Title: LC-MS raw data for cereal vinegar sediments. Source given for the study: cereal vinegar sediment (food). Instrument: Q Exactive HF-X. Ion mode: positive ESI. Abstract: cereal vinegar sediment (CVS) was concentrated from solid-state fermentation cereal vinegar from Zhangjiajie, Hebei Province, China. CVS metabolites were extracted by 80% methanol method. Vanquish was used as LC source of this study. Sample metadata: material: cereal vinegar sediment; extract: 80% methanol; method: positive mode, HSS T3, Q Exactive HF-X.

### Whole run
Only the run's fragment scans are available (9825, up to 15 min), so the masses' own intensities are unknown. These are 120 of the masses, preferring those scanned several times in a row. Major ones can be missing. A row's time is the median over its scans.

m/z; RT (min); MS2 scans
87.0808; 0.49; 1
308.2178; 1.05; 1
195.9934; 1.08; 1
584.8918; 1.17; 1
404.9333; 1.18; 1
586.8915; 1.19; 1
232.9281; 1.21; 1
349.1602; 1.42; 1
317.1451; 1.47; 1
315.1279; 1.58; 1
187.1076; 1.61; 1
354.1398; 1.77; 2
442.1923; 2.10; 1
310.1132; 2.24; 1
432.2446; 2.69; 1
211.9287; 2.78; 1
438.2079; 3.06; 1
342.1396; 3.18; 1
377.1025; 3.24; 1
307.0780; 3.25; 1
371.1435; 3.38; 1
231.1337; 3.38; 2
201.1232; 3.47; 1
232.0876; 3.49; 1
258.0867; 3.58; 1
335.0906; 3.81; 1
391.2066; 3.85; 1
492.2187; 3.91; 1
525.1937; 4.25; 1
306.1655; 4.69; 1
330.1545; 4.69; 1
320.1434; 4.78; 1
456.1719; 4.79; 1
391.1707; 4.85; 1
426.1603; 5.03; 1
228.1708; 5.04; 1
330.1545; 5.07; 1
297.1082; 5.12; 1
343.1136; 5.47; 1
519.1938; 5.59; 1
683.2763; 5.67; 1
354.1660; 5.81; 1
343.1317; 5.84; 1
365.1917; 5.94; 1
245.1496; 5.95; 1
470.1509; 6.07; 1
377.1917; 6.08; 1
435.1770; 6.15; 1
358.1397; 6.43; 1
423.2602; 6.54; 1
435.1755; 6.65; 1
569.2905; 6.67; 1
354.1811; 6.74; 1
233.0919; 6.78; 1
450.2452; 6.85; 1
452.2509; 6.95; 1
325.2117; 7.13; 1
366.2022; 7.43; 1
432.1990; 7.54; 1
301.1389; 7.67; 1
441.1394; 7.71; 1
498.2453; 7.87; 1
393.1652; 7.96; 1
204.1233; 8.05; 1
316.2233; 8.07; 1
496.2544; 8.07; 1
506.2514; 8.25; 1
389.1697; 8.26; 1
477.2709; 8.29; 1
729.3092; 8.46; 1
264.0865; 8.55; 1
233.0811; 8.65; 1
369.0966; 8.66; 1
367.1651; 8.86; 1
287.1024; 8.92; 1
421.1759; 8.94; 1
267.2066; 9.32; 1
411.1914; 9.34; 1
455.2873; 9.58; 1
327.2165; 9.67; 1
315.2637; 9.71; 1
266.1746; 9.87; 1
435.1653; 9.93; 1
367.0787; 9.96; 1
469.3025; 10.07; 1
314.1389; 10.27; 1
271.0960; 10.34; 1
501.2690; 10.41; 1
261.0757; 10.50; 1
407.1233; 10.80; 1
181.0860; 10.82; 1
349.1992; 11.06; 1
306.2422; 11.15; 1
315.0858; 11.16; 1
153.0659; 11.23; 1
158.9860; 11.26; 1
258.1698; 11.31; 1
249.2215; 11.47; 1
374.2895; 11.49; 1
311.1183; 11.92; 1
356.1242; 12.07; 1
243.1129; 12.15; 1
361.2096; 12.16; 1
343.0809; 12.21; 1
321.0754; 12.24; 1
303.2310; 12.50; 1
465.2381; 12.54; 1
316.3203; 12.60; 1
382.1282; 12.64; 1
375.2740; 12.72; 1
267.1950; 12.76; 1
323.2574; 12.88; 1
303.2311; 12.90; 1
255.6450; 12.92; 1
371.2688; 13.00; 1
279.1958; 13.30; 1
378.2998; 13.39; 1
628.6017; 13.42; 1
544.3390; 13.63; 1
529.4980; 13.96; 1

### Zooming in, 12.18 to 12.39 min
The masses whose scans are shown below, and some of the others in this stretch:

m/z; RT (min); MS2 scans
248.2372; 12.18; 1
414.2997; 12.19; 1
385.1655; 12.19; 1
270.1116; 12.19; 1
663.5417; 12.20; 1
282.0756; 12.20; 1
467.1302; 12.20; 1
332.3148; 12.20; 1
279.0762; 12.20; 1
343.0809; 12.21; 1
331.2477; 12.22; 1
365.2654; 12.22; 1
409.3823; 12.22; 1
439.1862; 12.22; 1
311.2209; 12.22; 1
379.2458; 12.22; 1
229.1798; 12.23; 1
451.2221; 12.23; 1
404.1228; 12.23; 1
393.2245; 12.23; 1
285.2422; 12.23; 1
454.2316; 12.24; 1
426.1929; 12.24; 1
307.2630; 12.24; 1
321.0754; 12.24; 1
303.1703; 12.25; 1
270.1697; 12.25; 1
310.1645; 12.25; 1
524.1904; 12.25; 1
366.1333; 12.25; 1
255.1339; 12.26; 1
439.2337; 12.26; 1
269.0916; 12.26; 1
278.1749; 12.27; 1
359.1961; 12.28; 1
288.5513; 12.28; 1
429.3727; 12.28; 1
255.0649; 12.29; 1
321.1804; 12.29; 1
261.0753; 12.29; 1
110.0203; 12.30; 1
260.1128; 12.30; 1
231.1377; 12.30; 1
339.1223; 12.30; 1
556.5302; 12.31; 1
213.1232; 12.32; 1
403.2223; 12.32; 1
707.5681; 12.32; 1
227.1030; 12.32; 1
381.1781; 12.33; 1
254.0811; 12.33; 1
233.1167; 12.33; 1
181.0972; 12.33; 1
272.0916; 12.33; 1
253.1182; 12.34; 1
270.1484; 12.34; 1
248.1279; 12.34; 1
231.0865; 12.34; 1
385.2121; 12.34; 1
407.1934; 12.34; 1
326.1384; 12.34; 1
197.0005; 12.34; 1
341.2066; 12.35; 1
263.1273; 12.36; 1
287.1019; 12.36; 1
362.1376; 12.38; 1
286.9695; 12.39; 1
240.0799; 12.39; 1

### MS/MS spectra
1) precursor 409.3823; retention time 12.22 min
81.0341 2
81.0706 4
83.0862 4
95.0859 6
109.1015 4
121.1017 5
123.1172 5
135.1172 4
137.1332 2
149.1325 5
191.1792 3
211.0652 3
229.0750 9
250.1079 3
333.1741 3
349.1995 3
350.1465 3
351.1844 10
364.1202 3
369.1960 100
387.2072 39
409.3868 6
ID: Tentative composition C30H49+. The call may need more than this one scan. Much of the strong signal is not assigned to this ion.

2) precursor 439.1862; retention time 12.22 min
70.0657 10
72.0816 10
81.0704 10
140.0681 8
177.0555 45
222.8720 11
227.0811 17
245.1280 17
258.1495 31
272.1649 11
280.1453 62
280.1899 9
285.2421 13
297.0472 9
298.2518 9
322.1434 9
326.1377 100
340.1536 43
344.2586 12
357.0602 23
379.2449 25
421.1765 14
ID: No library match. No formula scored well. Precursor loses H2O to 421.1765. Small ions: 81.0704 C6H9+, 72.0816 C4H10N+, 70.0657 C4H8N+.

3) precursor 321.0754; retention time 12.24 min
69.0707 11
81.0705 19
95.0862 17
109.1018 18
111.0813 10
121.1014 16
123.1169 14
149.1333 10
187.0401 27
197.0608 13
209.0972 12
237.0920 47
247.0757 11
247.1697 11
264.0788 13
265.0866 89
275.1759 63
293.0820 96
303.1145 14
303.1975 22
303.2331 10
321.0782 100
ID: Composition C19H13O5+; not identified further. (p = 0.98).
Fragment ions: 187.0401 = C11H7O3+ | 197.0608 = C13H9O2+ | 237.0920 = C16H13O2+ (loss of C3O3) | 247.0757 = C17H11O2+ (loss of C2H2O3) | 264.0788 = C17H12O3+• | 265.0866 = C17H13O3+ (loss of C2O2) | 293.0820 = C18H13O4+ (loss of CO) | 321.0782 = C19H13O5+ precursor

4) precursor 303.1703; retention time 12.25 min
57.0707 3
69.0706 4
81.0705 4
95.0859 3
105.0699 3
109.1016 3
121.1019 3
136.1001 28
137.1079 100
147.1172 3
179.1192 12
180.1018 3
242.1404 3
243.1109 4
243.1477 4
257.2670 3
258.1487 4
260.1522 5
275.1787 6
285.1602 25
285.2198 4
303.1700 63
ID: Composition C17H23N2O3+; not identified further. (p = 0.99).
Fragment ions: 136.1001 = C8H12N2+• | 137.1079 = C8H13N2+ | 179.1192 = C10H15N2O+ | 285.1602 = C17H21N2O2+ (loss of H2O) | 303.1700 = C17H23N2O3+ precursor

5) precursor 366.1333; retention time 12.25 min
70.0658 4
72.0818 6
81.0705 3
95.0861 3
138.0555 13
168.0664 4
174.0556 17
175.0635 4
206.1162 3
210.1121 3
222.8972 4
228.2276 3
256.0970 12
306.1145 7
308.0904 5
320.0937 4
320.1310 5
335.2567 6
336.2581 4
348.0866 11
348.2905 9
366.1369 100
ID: Tentative composition C21H20NO5+. (p = 0.81).
Fragment ions: 70.0658 = C4H8N+ | 72.0818 = C4H10N+ | 81.0705 = C6H9+ | 95.0861 = C7H11+ | 138.0555 = C7H8NO2+ | 168.0664 = C8H10NO3+ | 174.0556 = C10H8NO2+ | 175.0635 = C10H9NO2+• | 256.0970 = C15H14NO3+ | 306.1145 = C19H16NO3+ (loss of C2H4O2) | 320.0937 = C19H14NO4+ (loss of C2H6O) | 366.1369 = C21H20NO5+ precursor

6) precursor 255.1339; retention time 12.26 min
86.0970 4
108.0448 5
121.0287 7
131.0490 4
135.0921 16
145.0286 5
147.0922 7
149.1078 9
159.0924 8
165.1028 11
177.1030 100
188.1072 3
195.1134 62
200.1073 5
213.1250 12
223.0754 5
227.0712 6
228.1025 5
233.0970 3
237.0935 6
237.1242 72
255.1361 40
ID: Ion C12H19N2O4+, likely [M+H]+ of C12H18N2O4; structure open. (p = 0.95).
Fragment ions: 86.0970 = C5H12N+ | 108.0448 = C6H6NO+ | 121.0287 = C7H5O2+ | 135.0921 = C8H11N2+ | 145.0286 = C9H5O2+ | 147.0922 = C9H11N2+ | 149.1078 = C9H13N2+ | 159.0924 = C10H11N2+ | 165.1028 = C9H13N2O+ (loss of C3H6O3) | 177.1030 = C10H13N2O+ (loss of C2H6O3) | 195.1134 = C10H15N2O2+ (loss of C2H4O2) | 213.1250 = C10H17N2O3+ (loss of C2H2O) | 237.1242 = C12H17N2O3+ (loss of H2O) | 255.1361 = C12H19N2O4+ precursor

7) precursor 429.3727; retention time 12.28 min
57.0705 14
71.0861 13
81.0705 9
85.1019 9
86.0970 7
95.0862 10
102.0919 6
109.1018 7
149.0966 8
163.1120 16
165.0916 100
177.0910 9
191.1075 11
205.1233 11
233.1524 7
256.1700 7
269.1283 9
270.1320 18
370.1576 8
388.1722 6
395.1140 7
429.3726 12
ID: Composition C29H49O2+; not identified further. (p = 0.98).
Fragment ions: 57.0705 = C4H9+ | 71.0861 = C5H11+ | 81.0705 = C6H9+ | 85.1019 = C6H13+ | 95.0862 = C7H11+ | 109.1018 = C8H13+ | 149.0966 = C10H13O+ | 163.1120 = C11H15O+ | 165.0916 = C10H13O2+ | 177.0910 = C11H13O2+ | 191.1075 = C12H15O2+ | 205.1233 = C13H17O2+ | 429.3726 = C29H49O2+ precursor

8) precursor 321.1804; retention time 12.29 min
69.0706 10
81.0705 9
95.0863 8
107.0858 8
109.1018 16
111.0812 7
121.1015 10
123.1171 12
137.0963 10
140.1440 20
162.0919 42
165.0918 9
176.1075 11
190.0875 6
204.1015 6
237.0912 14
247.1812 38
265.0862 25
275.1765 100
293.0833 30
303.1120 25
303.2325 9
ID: Composition C17H25N2O4+; not identified further. (p = 0.99).
Fragment ions: 69.0706 = C5H9+ | 81.0705 = C6H9+ | 95.0863 = C7H11+ | 107.0858 = C8H11+ | 109.1018 = C8H13+ | 111.0812 = C7H11O+ | 121.1015 = C9H13+ | 123.1171 = C9H15+ | 137.0963 = C9H13O+ | 140.1440 = C9H18N+ | 162.0919 = C10H12NO+ | 165.0918 = C10H13O2+ | 176.1075 = C11H14NO+ | 190.0875 = C11H12NO2+ | 247.1812 = C15H23N2O+ (loss of C2H2O3) | 275.1765 = C16H23N2O2+ (loss of CH2O2)

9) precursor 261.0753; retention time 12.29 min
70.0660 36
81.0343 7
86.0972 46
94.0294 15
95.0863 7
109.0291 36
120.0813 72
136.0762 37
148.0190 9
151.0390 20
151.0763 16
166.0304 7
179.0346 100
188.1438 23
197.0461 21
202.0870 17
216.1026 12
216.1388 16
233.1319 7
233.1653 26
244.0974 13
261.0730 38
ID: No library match. No formula scored well. Small ions: 151.0763 C9H11O2+, 109.0291 C6H5O2+, 95.0863 C7H11+, 94.0294 C5H4NO+, 86.0972 C5H12N+, 81.0343 C5H5O+, 70.0660 C4H8N+.

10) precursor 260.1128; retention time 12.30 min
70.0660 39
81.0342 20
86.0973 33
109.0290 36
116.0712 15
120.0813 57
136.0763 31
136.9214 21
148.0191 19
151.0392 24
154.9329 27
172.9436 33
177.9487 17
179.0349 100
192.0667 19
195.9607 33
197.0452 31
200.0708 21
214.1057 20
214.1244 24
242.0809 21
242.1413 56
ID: Composition C11H18NO6+; not identified further. (p = 0.92).
Fragment ions: 70.0660 = C4H8N+ | 81.0342 = C5H5O+ | 86.0973 = C5H12N+ | 109.0290 = C6H5O2+ | 116.0712 = C5H10NO2+ | 120.0813 = C8H10N+ | 136.0763 = C8H10NO+ | 151.0392 = C8H7O3+ | 179.0349 = C9H7O4+ | 192.0667 = C10H10NO3+ | 197.0452 = C9H9O5+

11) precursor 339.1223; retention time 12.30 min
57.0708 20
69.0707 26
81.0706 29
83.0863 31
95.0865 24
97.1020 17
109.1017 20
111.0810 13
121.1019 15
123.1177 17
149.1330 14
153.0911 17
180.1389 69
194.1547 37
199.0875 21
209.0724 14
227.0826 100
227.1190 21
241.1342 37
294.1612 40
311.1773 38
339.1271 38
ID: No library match. No formula scored well. Small ions: 149.1330 C11H17+, 123.1177 C9H15+, 121.1019 C9H13+, 111.0810 C7H11O+, 109.1017 C8H13+, 97.1020 C7H13+, 95.0865 C7H11+, 83.0863 C6H11+, 81.0706 C6H9+, 69.0707 C5H9+, 57.0708 C4H9+.

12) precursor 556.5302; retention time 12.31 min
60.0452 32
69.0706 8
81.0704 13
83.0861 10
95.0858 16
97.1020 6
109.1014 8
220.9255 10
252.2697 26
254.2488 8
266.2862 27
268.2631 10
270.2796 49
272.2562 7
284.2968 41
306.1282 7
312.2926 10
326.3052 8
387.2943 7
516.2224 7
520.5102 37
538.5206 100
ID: Ion C34H70NO4+, likely [M+H]+ of C34H69NO4; structure open. (p = 0.95). Class: Sphingolipids.
Fragment ions: 60.0452 = C2H6NO+ | 69.0706 = C5H9+ | 81.0704 = C6H9+ | 83.0861 = C6H11+ | 95.0858 = C7H11+ | 97.1020 = C7H13+ | 109.1014 = C8H13+ | 252.2697 = C17H34N+ | 254.2488 = C16H32NO+ | 266.2862 = C18H36N+ | 270.2796 = C17H36NO+ | 284.2968 = C18H38NO+ | 520.5102 = C34H66NO2+ (loss of 2 H2O) | 538.5206 = C34H68NO3+ (loss of H2O)

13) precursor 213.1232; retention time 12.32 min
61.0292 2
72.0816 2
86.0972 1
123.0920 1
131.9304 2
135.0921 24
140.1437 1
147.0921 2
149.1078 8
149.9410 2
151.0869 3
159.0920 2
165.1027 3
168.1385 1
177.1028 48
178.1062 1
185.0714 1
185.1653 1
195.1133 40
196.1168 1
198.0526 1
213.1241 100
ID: Ion C10H17N2O3+, likely [M+H]+ of C10H16N2O3; structure open. (p = 0.99).
Fragment ions: 61.0292 = C2H5O2+ | 72.0816 = C4H10N+ | 135.0921 = C8H11N2+ (loss of C2H6O3) | 149.1078 = C9H13N2+ (loss of CH2O2 + H2O) | 151.0869 = C8H11N2O+ (loss of C2H6O2) | 165.1027 = C9H13N2O+ (loss of CH4O2) | 177.1028 = C10H13N2O+ (loss of 2 H2O) | 195.1133 = C10H15N2O2+ (loss of H2O) | 213.1241 = C10H17N2O3+ precursor
Possible structures for C10H16N2O3 [M+H]+ (probability): Cc1cnc(C)c(CC(O)C(O)CO)n1 (in silico), p=0.08 | 4-(5,6-dimethylpyrazin-2-yl)butane-1,2,3-triol, Cc1ncc(CC(O)C(O)CO)nc1C, p=0.07 | Cc1cnc(CC(O)C(O)CO)c(C)n1 (in silico), p=0.04 | something else, p=0.81

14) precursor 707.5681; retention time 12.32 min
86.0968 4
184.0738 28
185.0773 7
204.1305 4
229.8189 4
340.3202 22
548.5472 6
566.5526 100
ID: Composition C38H80N2O7P+; not identified further. (p = 0.92).
Fragment ions: 184.0738 = C5H15NO4P+ | 566.5526 = C36H72NO3+

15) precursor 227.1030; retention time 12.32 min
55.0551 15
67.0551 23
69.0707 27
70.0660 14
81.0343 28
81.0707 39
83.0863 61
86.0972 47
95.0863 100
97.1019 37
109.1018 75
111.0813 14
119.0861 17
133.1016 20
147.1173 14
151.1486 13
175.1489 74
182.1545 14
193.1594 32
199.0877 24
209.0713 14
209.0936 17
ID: Tentative composition C10H15N2O4+. (p = 0.66).
Fragment ions: 55.0551 = C4H7+ | 67.0551 = C5H7+ | 69.0707 = C5H9+ | 70.0660 = C4H8N+ | 81.0343 = C5H5O+ | 81.0707 = C6H9+ | 83.0863 = C6H11+ | 86.0972 = C5H12N+ | 95.0863 = C7H11+ | 97.1019 = C7H13+ | 109.1018 = C8H13+ | 111.0813 = C7H11O+ | 119.0861 = C9H11+ | 209.0936 = C10H13N2O3+ (loss of H2O)

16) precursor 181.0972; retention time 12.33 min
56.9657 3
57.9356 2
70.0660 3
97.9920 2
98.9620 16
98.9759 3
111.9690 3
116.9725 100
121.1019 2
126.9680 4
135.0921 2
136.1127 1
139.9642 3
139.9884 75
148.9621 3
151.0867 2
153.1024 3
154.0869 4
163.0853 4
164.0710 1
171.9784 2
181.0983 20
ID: Tentative composition C9H13N2O2+. The call may need more than this one scan. Much of the strong signal is not assigned to this ion.

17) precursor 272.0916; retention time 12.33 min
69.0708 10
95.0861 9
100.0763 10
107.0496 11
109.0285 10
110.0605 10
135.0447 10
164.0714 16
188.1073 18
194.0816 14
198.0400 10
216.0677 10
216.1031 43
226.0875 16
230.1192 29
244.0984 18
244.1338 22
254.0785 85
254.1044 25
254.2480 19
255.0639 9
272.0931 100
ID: Tentative composition C15H14NO4+.

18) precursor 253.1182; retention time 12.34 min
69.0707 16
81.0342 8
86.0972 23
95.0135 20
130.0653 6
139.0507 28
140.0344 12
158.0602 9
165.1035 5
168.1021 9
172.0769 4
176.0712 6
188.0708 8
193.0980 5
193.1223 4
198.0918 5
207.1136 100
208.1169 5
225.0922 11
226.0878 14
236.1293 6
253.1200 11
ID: Ion C12H17N2O4+, likely [M+H]+ of C12H16N2O4; structure open. This scan alone may not settle the call. (p = 0.86).
Fragment ions: 69.0707 = C5H9+ | 81.0342 = C5H5O+ | 86.0972 = C5H12N+ | 95.0135 = C5H3O2+ | 130.0653 = C9H8N+ | 139.0507 = C6H7N2O2+ | 140.0344 = C6H6NO3+ | 158.0602 = C10H8NO+ | 165.1035 = C9H13N2O+ (loss of C3H4O3) | 168.1021 = C9H14NO2+ (loss of C3H3NO2) | 172.0769 = C11H10NO+ | 176.0712 = C10H10NO2+ (loss of C2H7NO2) | 188.0708 = C11H10NO2+ | 193.0980 = C10H13N2O2+ (loss of C2H4O2) | 207.1136 = C11H15N2O2+ (loss of CH2O2) | 253.1200 = C12H17N2O4+ precursor
Possible structures for C12H16N2O4 [M+H]+ (probability): CCC(C)C(NC(=O)c1ncccc1O)C(=O)O, p=0.13 | something else, p=0.87

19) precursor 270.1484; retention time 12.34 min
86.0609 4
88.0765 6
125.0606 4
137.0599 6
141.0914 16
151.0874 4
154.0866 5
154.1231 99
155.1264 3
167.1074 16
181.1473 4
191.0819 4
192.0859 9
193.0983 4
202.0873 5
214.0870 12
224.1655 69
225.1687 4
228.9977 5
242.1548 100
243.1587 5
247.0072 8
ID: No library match. No formula scored well. Precursor loses CO to 242.1548, C4H8 to 214.0870. Small ions: 154.1231 C9H16NO+, 141.0914 C8H13O2+, 88.0765 C4H10NO+.

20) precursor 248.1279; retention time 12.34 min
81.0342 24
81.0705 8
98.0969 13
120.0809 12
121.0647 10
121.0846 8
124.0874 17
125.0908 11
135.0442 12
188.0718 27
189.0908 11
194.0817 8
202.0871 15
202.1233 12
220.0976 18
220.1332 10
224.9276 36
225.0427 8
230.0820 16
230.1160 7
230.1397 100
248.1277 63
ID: Composition C14H18NO3+; not identified further. This scan alone may not settle the call.

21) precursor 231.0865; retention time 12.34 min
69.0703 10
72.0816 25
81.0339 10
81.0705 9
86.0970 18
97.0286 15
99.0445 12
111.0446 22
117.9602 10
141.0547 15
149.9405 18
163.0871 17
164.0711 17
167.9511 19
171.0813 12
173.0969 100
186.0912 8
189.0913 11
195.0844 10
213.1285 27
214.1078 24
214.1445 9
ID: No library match. No formula scored well. Precursor loses C5H8O4 to 99.0445. Small ions: 111.0446 C6H7O2+, 99.0445 C5H7O2+, 97.0286 C5H5O2+, 81.0705 C6H9+, 81.0339 C5H5O+, 72.0816 C4H10N+, 69.0703 C5H9+.

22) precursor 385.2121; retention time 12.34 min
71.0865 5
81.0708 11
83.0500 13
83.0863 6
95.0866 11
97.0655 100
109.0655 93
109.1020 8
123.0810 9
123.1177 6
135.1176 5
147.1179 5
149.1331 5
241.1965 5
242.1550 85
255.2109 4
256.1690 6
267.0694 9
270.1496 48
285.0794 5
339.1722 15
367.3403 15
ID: Tentative composition C22H29N2O4+. (p = 0.82).
Fragment ions: 71.0865 = C5H11+ | 81.0708 = C6H9+ | 83.0500 = C5H7O+ | 83.0863 = C6H11+ | 95.0866 = C7H11+ | 97.0655 = C6H9O+ | 109.0655 = C7H9O+ | 109.1020 = C8H13+ | 123.0810 = C8H11O+ | 123.1177 = C9H15+ | 135.1176 = C10H15+ | 147.1179 = C11H15+ | 149.1331 = C11H17+ | 241.1965 = C18H25+ | 242.1550 = C16H20NO+ | 255.2109 = C19H27+ | 270.1496 = C17H20NO2+ | 339.1722 = C20H23N2O3+ (loss of C2H6O)

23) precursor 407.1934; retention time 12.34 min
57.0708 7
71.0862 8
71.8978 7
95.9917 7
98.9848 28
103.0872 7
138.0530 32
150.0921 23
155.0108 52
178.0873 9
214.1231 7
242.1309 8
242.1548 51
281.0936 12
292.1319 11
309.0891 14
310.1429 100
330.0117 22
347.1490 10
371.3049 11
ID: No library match. No formula scored well. Small ions: 150.0921 C9H12NO+, 103.0872 C4H11N2O+, 71.0862 C5H11+, 57.0708 C4H9+.

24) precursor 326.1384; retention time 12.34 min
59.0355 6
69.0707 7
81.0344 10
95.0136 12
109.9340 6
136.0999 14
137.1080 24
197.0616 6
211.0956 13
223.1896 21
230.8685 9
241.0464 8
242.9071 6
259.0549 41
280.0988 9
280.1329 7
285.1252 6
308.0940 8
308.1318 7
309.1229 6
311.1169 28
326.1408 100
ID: Tentative composition C19H20NO4+.

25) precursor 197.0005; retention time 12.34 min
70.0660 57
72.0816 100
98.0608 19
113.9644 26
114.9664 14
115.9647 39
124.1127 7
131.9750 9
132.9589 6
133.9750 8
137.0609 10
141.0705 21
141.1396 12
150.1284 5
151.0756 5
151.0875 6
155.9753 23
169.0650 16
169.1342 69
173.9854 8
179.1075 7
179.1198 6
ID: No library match. No formula scored well.

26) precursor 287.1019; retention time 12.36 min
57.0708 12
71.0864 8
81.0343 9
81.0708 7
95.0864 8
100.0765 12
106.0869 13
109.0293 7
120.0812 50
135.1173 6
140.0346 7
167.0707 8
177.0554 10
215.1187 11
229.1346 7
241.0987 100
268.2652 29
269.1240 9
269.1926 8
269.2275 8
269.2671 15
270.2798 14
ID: Ion C15H15N2O4+, likely [M+H]+ of C15H14N2O4; structure open. (p = 0.80).
Fragment ions: 57.0708 = C4H9+ | 81.0343 = C5H5O+ | 81.0708 = C6H9+ | 95.0864 = C7H11+ | 100.0765 = C5H10NO+ | 109.0293 = C6H5O2+ | 120.0812 = C8H10N+ | 140.0346 = C6H6NO3+ | 167.0707 = C9H11O3+ | 177.0554 = C10H9O3+ | 215.1187 = C13H15N2O+ (loss of C2O3) | 241.0987 = C14H13N2O2+ (loss of CH2O2)

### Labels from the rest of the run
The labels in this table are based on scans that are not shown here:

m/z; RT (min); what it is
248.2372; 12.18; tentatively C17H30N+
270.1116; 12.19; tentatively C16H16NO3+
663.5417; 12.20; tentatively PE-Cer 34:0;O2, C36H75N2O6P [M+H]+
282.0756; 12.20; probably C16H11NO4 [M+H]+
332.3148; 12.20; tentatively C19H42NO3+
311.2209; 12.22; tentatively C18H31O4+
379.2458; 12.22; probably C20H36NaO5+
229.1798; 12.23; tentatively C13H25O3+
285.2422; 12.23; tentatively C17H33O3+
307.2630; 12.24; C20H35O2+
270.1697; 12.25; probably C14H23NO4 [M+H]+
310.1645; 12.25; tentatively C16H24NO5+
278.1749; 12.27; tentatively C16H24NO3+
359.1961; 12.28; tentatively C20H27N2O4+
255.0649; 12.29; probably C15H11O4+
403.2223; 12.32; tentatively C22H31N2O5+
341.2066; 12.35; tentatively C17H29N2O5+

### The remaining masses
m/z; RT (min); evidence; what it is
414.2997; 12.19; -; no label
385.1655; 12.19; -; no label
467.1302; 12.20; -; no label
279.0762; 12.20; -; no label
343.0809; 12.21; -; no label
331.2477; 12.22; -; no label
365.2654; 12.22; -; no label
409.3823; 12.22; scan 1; tentatively C30H49+ (the spectrum may be mixed)
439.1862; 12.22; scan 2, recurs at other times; no label (perhaps background, or a peak's tail)
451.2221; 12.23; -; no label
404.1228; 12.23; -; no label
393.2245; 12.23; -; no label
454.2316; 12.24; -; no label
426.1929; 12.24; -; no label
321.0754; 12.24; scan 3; C19H13O5+
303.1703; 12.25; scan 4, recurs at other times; C17H23N2O3+ (perhaps background, or a peak's tail)
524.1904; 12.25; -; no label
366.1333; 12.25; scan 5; tentatively C21H20NO5+
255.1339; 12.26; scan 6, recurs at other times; probably C12H18N2O4 [M+H]+ (perhaps background, or a peak's tail)
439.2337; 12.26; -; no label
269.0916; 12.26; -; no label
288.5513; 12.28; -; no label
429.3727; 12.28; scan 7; C29H49O2+
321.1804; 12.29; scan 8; C17H25N2O4+
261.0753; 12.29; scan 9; no label
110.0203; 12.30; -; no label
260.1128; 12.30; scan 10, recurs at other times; C11H18NO6+ (perhaps background, or a peak's tail)
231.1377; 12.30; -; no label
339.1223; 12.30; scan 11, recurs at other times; no label (perhaps background, or a peak's tail)
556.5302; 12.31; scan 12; probably C34H69NO4 [M+H]+
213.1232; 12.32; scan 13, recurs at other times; probably C10H16N2O3 [M+H]+ (perhaps background, or a peak's tail)
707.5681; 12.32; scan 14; C38H80N2O7P+
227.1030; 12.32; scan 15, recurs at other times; tentatively C10H15N2O4+ (perhaps background, or a peak's tail)
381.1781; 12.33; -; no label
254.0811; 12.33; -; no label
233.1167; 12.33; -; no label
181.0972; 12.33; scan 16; tentatively C9H13N2O2+ (the spectrum may be mixed)
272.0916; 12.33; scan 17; tentatively C15H14NO4+
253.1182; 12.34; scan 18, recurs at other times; probably C12H16N2O4 [M+H]+ (perhaps background, or a peak's tail)
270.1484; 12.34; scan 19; no label
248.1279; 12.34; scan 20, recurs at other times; probably C14H18NO3+ (perhaps background, or a peak's tail)
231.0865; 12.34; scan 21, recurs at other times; no label (perhaps background, or a peak's tail)
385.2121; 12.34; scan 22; tentatively C22H29N2O4+
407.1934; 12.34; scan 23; no label
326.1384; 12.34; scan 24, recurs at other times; tentatively C19H20NO4+ (perhaps background, or a peak's tail)
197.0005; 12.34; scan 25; no label
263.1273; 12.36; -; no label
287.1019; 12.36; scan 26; probably C15H14N2O4 [M+H]+
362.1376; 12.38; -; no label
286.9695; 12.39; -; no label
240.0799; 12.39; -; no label